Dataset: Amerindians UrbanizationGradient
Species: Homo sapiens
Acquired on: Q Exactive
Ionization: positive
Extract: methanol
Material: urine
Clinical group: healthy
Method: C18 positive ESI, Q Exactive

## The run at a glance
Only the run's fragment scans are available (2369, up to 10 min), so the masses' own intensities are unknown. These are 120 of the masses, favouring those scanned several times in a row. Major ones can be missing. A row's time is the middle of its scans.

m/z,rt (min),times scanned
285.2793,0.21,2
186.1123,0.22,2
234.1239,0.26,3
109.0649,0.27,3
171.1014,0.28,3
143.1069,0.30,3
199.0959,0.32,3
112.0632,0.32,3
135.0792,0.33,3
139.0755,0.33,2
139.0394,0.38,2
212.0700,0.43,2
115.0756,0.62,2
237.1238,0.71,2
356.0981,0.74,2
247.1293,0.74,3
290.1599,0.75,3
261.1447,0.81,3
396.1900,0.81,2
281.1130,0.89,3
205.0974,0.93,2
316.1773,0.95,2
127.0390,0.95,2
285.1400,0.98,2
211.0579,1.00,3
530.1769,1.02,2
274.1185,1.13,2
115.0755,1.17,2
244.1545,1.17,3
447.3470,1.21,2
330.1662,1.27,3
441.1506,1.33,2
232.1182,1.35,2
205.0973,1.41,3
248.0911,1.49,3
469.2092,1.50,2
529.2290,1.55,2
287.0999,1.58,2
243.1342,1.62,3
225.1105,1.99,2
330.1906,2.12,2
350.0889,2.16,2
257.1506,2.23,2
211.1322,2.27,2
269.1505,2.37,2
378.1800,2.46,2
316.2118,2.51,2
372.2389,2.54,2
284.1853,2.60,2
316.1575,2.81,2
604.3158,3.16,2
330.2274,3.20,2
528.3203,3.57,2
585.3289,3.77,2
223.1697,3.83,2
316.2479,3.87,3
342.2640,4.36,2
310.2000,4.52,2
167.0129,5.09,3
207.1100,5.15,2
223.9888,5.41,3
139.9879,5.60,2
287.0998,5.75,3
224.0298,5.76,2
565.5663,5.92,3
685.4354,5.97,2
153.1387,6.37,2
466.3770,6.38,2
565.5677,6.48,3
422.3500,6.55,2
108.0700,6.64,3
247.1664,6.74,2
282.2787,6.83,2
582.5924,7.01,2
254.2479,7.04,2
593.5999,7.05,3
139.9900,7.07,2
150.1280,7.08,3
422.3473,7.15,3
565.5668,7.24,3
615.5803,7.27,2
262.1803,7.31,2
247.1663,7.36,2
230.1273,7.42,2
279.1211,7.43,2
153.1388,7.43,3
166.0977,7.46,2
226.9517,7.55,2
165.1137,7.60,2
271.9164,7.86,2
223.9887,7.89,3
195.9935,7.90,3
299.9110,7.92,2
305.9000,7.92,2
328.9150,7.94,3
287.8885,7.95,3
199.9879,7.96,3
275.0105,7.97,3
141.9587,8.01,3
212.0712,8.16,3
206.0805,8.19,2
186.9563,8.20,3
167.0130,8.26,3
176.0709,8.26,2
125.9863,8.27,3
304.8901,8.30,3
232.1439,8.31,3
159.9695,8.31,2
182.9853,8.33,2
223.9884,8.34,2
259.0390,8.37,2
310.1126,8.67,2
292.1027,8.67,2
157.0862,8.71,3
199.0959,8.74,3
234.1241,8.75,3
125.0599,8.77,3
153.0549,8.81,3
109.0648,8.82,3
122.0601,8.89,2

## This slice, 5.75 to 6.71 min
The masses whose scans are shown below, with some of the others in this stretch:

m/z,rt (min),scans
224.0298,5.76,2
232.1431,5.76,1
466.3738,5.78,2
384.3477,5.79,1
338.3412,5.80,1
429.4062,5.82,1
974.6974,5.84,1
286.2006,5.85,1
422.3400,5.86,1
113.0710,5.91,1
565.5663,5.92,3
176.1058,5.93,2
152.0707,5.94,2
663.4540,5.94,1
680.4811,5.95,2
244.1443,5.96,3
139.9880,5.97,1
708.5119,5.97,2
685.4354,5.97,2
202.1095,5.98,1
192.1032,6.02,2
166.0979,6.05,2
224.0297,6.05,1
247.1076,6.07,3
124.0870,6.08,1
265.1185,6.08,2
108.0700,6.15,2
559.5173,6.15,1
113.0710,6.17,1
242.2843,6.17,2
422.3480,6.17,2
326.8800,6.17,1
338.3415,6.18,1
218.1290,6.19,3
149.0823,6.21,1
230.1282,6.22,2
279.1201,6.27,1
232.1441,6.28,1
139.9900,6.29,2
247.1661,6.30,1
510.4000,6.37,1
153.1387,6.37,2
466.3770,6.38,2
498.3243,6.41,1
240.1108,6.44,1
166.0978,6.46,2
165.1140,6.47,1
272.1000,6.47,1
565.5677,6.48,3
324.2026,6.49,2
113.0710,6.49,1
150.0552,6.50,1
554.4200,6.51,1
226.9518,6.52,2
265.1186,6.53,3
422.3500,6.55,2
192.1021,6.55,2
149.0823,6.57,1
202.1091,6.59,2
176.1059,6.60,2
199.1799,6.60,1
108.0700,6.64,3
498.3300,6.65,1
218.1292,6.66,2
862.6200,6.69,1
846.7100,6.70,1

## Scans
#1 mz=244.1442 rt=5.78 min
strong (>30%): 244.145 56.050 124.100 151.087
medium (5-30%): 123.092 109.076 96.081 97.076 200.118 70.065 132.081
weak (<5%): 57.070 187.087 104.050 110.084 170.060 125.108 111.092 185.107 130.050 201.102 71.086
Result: C14H18N3O+; most likely C14H17N3O as [M+H]+. No structure assigned. Confidence 0.74.
Peaks: 56.050 C3H6N+ | 57.070 C4H9+ | 70.065 C4H8N+ | 71.086 C5H11+ | 96.081 C6H10N+ | 97.076 C5H9N2+ | 104.050 C7H6N+ | 109.076 C6H9N2+ | 111.092 C6H11N2+ | 123.092 C7H11N2+ | 125.108 C7H13N2+ | 132.081 C9H10N+ | 151.087 C8H11N2O+ loss of C6H7N | 170.060 C11H8NO+ loss of C3H10N2 | 185.107 C12H13N2+ loss of C2H5NO | 187.087 C11H11N2O+ loss of C3H7N | 200.118 C12H14N3+ loss of C2H4O | 201.102 C12H13N2O+ loss of C2H5N | 244.145 C14H18N3O+ precursor

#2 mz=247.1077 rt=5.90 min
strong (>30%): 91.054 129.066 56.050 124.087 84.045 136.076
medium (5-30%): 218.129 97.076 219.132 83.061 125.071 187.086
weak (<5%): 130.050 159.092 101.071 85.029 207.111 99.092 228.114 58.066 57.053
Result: Formula C13H14N2O3, ion [M+H]+. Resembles Antineoplaston A10 (c1ccccc1CC(=O)NC1CCC(=O)NC1=O) but not peak for peak; possibly an isomer.
Peaks: 56.050 C3H6N+ | 83.061 C4H7N2+ | 84.045 C4H6NO+ | 91.054 C7H7+ | 101.071 C4H9N2O+ | 129.066 C5H9N2O2+ | 136.076 C8H10NO+

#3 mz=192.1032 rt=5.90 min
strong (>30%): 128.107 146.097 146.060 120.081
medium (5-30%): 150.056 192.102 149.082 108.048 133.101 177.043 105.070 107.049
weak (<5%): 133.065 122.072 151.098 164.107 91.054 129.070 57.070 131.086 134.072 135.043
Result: The ion is C11H14NO2+. Confidence 1.00.
Peaks: 105.070 C8H9+ loss of C3H5NO2 | 107.049 C7H7O+ loss of C4H7NO | 120.081 C8H10N+ loss of C3H4O2 | 133.101 C10H13+ loss of CHNO2 | 146.060 C9H8NO+ loss of C2H6O | 146.097 C10H12N+ loss of CH2O2 | 150.056 C8H8NO2+ loss of C3H6 | 192.102 C11H14NO2+ precursor

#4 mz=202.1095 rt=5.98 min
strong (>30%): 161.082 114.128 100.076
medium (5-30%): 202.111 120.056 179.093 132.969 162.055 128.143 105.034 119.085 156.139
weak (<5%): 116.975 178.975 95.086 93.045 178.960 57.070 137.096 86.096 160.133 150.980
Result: The ion is C10H12N5+.

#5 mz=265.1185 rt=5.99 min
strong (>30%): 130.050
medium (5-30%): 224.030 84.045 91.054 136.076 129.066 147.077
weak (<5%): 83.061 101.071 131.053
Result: Neutral formula C13H16N2O4 ([M+H]+); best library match Phenylacetylglutamine, SMILES NC(=O)CCC(NC(=O)Cc1ccccc1)C(=O)O. Isomers are not excluded.
Peaks: 83.061 C4H7N2+ | 84.045 C4H6NO+ | 91.054 C7H7+ benzyl/tropylium | 101.071 C4H9N2O+ | 129.066 C5H9N2O2+ | 130.050 C5H8NO3+ (piece *C(CCC(N)=O)C(=O)O) | 136.076 C8H10NO+ (piece *NC(=O)Cc1ccccc1) | 147.077 C5H11N2O3+ (piece *NC(CCC(N)=O)C(=O)O)

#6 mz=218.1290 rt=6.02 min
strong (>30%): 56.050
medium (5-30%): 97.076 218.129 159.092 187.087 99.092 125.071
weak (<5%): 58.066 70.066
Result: Noramidopyrine, C12H15N3O, [M+H]+, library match (level 2). SMILES CNc1c(C)n(C)n(-c2ccccc2)c1=O.
Peaks: 56.050 C3H6N+ | 58.066 C3H8N+ | 70.066 C4H8N+ | 97.076 C5H9N2+ | 159.092 C10H11N2+ loss of C2H5NO | 218.129 C12H16N3O+ precursor

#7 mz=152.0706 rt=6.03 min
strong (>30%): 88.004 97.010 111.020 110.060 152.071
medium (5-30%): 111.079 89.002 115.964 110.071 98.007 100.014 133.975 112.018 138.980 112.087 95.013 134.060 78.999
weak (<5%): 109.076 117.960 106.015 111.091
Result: C8H10NO2+; most likely C8H9NO2 as [M+H]+. No structure assigned. Much of the strong signal is not assigned to this ion.

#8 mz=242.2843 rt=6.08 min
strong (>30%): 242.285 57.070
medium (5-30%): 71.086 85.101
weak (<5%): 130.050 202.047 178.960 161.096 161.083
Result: The ion is C16H36N+. Possibly formed in the source. Confidence 1.00.
Peaks: 57.070 C4H9+ | 71.086 C5H11+ | 85.101 C6H13+ | 242.285 C16H36N+ precursor

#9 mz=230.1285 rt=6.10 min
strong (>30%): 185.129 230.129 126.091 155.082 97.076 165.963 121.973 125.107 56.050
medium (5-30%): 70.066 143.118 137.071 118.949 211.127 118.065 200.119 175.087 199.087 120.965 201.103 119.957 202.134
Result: Losses from the precursor: CO to 202.134, CH2O to 200.119, CH5N to 199.087. Low-mass fragments fit 137.071 C7H9N2O+, 126.091 C7H12NO+, 118.065 C8H8N+, 97.076 C5H9N2+, 70.066 C4H8N+, 56.050 C3H6N+. Possible markers: 70.066 (proline immonium). No formula scored well. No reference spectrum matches.

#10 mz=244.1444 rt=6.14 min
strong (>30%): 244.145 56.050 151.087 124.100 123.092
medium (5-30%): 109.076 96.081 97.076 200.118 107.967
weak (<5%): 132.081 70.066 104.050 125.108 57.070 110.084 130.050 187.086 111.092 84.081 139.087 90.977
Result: C14H18N3O+; most likely C14H17N3O as [M+H]+. No structure assigned. Confidence 0.75.
Peaks: 56.050 C3H6N+ | 57.070 C4H9+ | 70.066 C4H8N+ | 84.081 C5H10N+ | 96.081 C6H10N+ | 97.076 C5H9N2+ | 104.050 C7H6N+ | 109.076 C6H9N2+ | 111.092 C6H11N2+ | 123.092 C7H11N2+ | 125.108 C7H13N2+ | 132.081 C9H10N+ | 139.087 C7H11N2O+ | 151.087 C8H11N2O+ loss of C6H7N | 187.086 C11H11N2O+ loss of C3H7N | 200.118 C12H14N3+ loss of C2H4O | 244.145 C14H18N3O+ precursor

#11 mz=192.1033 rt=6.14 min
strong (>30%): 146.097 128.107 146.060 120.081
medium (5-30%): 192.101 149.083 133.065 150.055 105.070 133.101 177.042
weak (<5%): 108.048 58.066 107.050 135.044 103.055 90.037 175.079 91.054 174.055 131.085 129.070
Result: The ion is C11H14NO2+. Confidence 1.00.
Peaks: 105.070 C8H9+ loss of C3H5NO2 | 120.081 C8H10N+ loss of C3H4O2 | 133.065 C9H9O+ loss of C2H5NO | 133.101 C10H13+ loss of CHNO2 | 146.060 C9H8NO+ loss of C2H6O | 146.097 C10H12N+ loss of CH2O2 | 150.055 C8H8NO2+ loss of C3H6 | 192.101 C11H14NO2+ precursor

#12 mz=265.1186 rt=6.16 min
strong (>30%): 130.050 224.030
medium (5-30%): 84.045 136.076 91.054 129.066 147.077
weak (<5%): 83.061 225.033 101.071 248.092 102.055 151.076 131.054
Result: Level 2: Phenylacetylglutamine | C13H16N2O4 | [M+H]+ | NC(=O)CCC(NC(=O)Cc1ccccc1)C(=O)O Isomers are not excluded.
Peaks: 83.061 C4H7N2+ | 84.045 C4H6NO+ | 91.054 C7H7+ benzyl/tropylium | 101.071 C4H9N2O+ | 102.055 C4H8NO2+ | 129.066 C5H9N2O2+ | 130.050 C5H8NO3+ (piece *C(CCC(N)=O)C(=O)O) | 136.076 C8H10NO+ (piece *NC(=O)Cc1ccccc1) | 147.077 C5H11N2O3+ (piece *NC(CCC(N)=O)C(=O)O) | 248.092 C13H14NO4+ loss of NH3

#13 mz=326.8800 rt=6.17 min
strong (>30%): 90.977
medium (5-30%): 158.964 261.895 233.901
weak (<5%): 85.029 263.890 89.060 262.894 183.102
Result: Reads as inorganic or metal-containing ion. Confidence 0.80.

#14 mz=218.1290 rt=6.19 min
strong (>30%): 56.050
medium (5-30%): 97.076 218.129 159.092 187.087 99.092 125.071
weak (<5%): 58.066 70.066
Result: C12H15N3O, seen as [M+H]+. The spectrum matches Noramidopyrine, O=c1c(NC)c(C)n(C)n1-c1ccccc1 (MSI level 2).
Peaks: 56.050 C3H6N+ | 58.066 C3H8N+ | 70.066 C4H8N+ | 97.076 C5H9N2+ | 159.092 C10H11N2+ loss of C2H5NO | 218.129 C12H16N3O+ precursor

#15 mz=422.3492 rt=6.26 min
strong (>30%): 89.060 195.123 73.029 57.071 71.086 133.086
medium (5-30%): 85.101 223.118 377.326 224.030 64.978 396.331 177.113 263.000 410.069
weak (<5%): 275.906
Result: C22H48NO6+; most likely C22H44O6 as [M+NH4]+. No structure assigned. Confidence 0.94.
Structure candidates for C22H44O6 [M+NH4]+, most likely first: 0.20 CCCCCCCCCCCCCOCCOCCOCCOCCOC=O (in silico) | 0.80 none of these
Peaks: 57.071 C4H9+ | 71.086 C5H11+ | 73.029 C3H5O2+ | 85.101 C6H13+ | 195.123 C8H19O5+ | 223.118 C9H19O6+ | 377.326 C21H45O5+ loss of CH3NO

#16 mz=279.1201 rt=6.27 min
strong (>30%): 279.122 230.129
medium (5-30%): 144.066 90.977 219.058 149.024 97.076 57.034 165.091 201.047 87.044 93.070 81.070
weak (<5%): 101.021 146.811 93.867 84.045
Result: Ion formula probably C13H20NaO5+. This ion alone may not settle the call.

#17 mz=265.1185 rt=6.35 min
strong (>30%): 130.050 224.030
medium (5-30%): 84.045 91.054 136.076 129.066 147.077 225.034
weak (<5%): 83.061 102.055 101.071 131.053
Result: [M+H]+ of C13H16N2O4: Phenylacetylglutamine, NC(=O)CCC(NC(=O)Cc1ccccc1)C(=O)O. Confidence 1.00.
Structure candidates for C13H16N2O4 [M+H]+, most likely first: 1.00 Phenylacetylglutamine, NC(=O)CCC(NC(=O)Cc1ccccc1)C(=O)O | 0.00 none of these
Peaks: 83.061 C4H7N2+ | 84.045 C4H6NO+ | 91.054 C7H7+ benzyl/tropylium | 129.066 C5H9N2O2+ | 130.050 C5H8NO3+ (piece *C(CCC(N)=O)C(=O)O) | 136.076 C8H10NO+ (piece *NC(=O)Cc1ccccc1) | 147.077 C5H11N2O3+ (piece *NC(CCC(N)=O)C(=O)O)

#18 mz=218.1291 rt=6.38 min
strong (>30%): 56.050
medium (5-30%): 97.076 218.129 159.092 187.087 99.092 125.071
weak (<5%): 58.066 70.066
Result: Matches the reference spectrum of Noramidopyrine. Formula C12H15N3O, ion [M+H]+, structure CNc1c(C)n(C)n(-c2ccccc2)c1=O. Isomers are not excluded.
Peaks: 56.050 C3H6N+ | 58.066 C3H8N+ | 70.066 C4H8N+ | 97.076 C5H9N2+ | 159.092 C10H11N2+ loss of C2H5NO | 218.129 C12H16N3O+ precursor

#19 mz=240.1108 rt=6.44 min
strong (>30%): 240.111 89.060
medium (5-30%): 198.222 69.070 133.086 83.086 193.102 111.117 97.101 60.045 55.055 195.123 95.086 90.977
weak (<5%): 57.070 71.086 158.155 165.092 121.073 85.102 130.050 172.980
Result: Low-mass fragments fit 133.086 C6H13O3+, 97.101 C7H13+, 95.086 C7H11+, 89.060 C4H9O2+, 85.102 C6H13+, 83.086 C6H11+, 71.086 C5H11+, 69.070 C5H9+, 60.045 C2H6NO+, 57.070 C4H9+, 55.055 C4H7+. Possible markers: 133.086 (polyethylene glycol unit), 89.060 (polyethylene glycol unit). No formula scored well. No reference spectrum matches.

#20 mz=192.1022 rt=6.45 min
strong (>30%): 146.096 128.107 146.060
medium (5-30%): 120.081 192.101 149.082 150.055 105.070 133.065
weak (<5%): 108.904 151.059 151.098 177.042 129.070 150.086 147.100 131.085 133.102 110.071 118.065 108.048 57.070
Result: The ion is C11H14NO2+. Confidence 1.00.
Peaks: 105.070 C8H9+ loss of C3H5NO2 | 120.081 C8H10N+ loss of C3H4O2 | 133.065 C9H9O+ loss of C2H5NO | 146.060 C9H8NO+ loss of C2H6O | 146.096 C10H12N+ loss of CH2O2 | 150.055 C8H8NO2+ loss of C3H6 | 192.101 C11H14NO2+ precursor

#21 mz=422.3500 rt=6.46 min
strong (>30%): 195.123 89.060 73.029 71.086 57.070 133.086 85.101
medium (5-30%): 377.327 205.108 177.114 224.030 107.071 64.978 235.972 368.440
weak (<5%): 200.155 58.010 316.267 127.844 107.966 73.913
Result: C22H48NO6+; most likely C22H44O6 as [M+NH4]+. No structure assigned. Confidence 0.93. Likely class: Carboxylic acids and derivatives.
Structure candidates for C22H44O6 [M+NH4]+, most likely first: 0.20 CCCCCCCCCCCCCOCCOCCOCCOCCOC=O (in silico) | 0.80 none of these
Peaks: 57.070 C4H9+ | 71.086 C5H11+ | 73.029 C3H5O2+ | 85.101 C6H13+ | 107.071 C4H11O3+ | 195.123 C8H19O5+ | 205.108 C9H17O5+ | 377.327 C21H45O5+ loss of CH3NO

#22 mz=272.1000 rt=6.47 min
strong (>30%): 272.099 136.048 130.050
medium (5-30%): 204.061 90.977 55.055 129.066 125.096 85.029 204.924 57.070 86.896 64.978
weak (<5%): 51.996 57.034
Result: Ion formula probably C12H15N3NaO3+. This ion alone may not settle the call. Confidence 0.56.
Peaks: 55.055 C4H7+ | 57.034 C3H5O+ | 57.070 C4H9+ | 85.029 C4H5O2+ | 125.096 C8H13O+ | 129.066 C5H9N2O2+ | 130.050 C5H8NO3+ | 136.048 C4H7N3NaO+ | 272.099 C12H15N3NaO3+ precursor

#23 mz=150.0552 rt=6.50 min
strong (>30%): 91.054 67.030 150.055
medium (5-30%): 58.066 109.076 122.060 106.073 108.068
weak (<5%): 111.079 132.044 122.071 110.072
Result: The ion is C8H8NO2+. Confidence 0.96.
Peaks: 91.054 C7H7+ loss of CHNO2 | 122.060 C7H8NO+ loss of CO | 150.055 C8H8NO2+ precursor

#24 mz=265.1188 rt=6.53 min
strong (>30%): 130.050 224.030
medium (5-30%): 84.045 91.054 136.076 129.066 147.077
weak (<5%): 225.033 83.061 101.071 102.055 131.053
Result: [M+H]+ of C13H16N2O4: Phenylacetylglutamine, NC(=O)CCC(NC(=O)Cc1ccccc1)C(=O)O. Confidence 1.00.
Structure candidates for C13H16N2O4 [M+H]+, most likely first: 1.00 Phenylacetylglutamine, NC(=O)CCC(NC(=O)Cc1ccccc1)C(=O)O | 0.00 none of these
Peaks: 83.061 C4H7N2+ | 84.045 C4H6NO+ | 91.054 C7H7+ benzyl/tropylium | 129.066 C5H9N2O2+ | 130.050 C5H8NO3+ (piece *C(CCC(N)=O)C(=O)O) | 136.076 C8H10NO+ (piece *NC(=O)Cc1ccccc1) | 147.077 C5H11N2O3+ (piece *NC(CCC(N)=O)C(=O)O)

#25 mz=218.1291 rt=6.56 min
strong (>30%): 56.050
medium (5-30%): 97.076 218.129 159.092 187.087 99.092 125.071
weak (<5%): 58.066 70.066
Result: [M+H]+ of Noramidopyrine (C12H15N3O); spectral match. CNc1c(C)n(C)n(-c2ccccc2)c1=O A positional isomer or stereoisomer could give the same spectrum.
Peaks: 56.050 C3H6N+ | 58.066 C3H8N+ | 70.066 C4H8N+ | 97.076 C5H9N2+ | 159.092 C10H11N2+ loss of C2H5NO | 218.129 C12H16N3O+ precursor

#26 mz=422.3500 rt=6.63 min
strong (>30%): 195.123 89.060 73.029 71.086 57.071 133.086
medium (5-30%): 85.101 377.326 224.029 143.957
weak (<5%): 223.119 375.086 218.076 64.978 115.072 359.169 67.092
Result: C22H48NO6+; most likely C22H44O6 as [M+NH4]+. No structure assigned. Confidence 0.93.
Structure candidates for C22H44O6 [M+NH4]+, most likely first: 0.20 CCCCCCCCCCCCCOCCOCCOCCOCCOC=O (in silico) | 0.80 none of these
Peaks: 57.071 C4H9+ | 71.086 C5H11+ | 73.029 C3H5O2+ | 85.101 C6H13+ | 195.123 C8H19O5+ | 223.119 C9H19O6+ | 377.326 C21H45O5+ loss of CH3NO

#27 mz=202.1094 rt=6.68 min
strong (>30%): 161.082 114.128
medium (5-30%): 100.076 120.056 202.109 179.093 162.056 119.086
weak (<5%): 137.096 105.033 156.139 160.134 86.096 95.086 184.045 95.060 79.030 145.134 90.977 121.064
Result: The ion is C10H12N5+. Confidence 1.00.
Peaks: 120.056 C6H6N3+ loss of C4H6N2 | 161.082 C8H9N4+ loss of C2H3N | 202.109 C10H12N5+ precursor

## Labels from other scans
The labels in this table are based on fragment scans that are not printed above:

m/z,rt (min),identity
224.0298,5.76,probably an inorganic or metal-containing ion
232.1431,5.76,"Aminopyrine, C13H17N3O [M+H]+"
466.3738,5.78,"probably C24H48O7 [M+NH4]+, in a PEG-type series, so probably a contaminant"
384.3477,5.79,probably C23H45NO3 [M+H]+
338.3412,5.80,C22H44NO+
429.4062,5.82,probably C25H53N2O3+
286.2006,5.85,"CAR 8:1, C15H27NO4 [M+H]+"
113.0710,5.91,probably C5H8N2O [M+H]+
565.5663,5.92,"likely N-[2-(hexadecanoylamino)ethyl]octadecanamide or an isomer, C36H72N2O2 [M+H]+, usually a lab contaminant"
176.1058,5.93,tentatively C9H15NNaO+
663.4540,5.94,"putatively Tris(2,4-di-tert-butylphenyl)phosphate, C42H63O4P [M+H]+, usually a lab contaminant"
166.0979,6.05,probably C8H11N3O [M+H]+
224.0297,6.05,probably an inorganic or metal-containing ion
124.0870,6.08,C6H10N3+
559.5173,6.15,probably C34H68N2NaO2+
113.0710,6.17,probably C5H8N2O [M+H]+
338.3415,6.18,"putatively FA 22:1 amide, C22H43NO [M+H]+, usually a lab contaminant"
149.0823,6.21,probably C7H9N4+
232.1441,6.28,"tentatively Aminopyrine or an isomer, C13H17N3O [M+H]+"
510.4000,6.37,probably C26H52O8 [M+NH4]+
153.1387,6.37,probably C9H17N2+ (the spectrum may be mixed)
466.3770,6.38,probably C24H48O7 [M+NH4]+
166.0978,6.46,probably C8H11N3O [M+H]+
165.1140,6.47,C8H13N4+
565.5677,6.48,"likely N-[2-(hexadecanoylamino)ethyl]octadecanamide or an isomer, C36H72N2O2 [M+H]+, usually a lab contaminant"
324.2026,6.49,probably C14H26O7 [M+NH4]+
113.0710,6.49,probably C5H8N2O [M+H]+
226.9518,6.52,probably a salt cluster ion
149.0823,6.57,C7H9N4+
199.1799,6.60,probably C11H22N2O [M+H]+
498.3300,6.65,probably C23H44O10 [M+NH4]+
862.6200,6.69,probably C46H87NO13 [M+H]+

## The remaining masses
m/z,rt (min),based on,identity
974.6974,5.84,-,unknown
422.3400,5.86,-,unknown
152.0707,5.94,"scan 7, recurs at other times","probably C8H9NO2 [M+H]+ (the spectrum may be mixed) (perhaps background, or a peak's tail)"
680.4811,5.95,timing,"probably [M+NH4]+ of the molecule that gives 663.4540 (putatively Tris(2,4-di-tert-butylphenyl)phosphate), usually a lab contaminant"
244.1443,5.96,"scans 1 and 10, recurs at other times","probably C14H17N3O [M+H]+ (perhaps background, or a peak's tail)"
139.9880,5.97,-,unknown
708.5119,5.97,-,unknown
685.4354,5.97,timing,"probably [M+Na]+ of the molecule that gives 663.4540 (putatively Tris(2,4-di-tert-butylphenyl)phosphate), usually a lab contaminant"
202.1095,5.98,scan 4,probably C10H12N5+
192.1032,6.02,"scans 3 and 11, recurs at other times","C11H14NO2+ (perhaps background, or a peak's tail)"
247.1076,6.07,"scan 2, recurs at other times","tentatively Antineoplaston A10 or an isomer, C13H14N2O3 [M+H]+ (perhaps background, or a peak's tail)"
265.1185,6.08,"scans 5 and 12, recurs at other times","putatively Phenylacetylglutamine, C13H16N2O4 [M+H]+ (perhaps background, or a peak's tail)"
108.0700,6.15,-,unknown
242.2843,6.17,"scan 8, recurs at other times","C16H36N+ (perhaps background, or a peak's tail)"
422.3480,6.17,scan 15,probably C22H44O6 [M+NH4]+
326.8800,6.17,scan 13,probably an inorganic or metal-containing ion
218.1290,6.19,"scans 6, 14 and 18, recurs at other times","putatively Noramidopyrine, C12H15N3O [M+H]+ (perhaps background, or a peak's tail)"
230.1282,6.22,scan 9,unknown
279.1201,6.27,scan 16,tentatively C13H20NaO5+
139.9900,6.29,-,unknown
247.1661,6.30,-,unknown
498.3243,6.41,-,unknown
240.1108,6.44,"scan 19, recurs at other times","unknown (perhaps background, or a peak's tail)"
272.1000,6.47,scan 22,tentatively C12H15N3NaO3+
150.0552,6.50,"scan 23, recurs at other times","C8H8NO2+ (perhaps background, or a peak's tail)"
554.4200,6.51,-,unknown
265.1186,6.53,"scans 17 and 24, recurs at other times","Phenylacetylglutamine, C13H16N2O4 [M+H]+ (perhaps background, or a peak's tail)"
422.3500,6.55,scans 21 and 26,probably C22H44O6 [M+NH4]+
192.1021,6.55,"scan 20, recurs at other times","C11H14NO2+ (perhaps background, or a peak's tail)"
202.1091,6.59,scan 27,C10H12N5+
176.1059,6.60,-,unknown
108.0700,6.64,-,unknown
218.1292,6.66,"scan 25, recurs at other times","putatively Noramidopyrine, C12H15N3O [M+H]+ (perhaps background, or a peak's tail)"
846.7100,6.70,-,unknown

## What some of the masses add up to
- At 5.94 min, 3 masses probably come from one molecule, putatively Tris(2,4-di-tert-butylphenyl)phosphate (C42H63O4P), usually a lab contaminant: 663.4540 [M+H]+, 685.4354 [M+Na]+ and 680.4811 [M+NH4]+.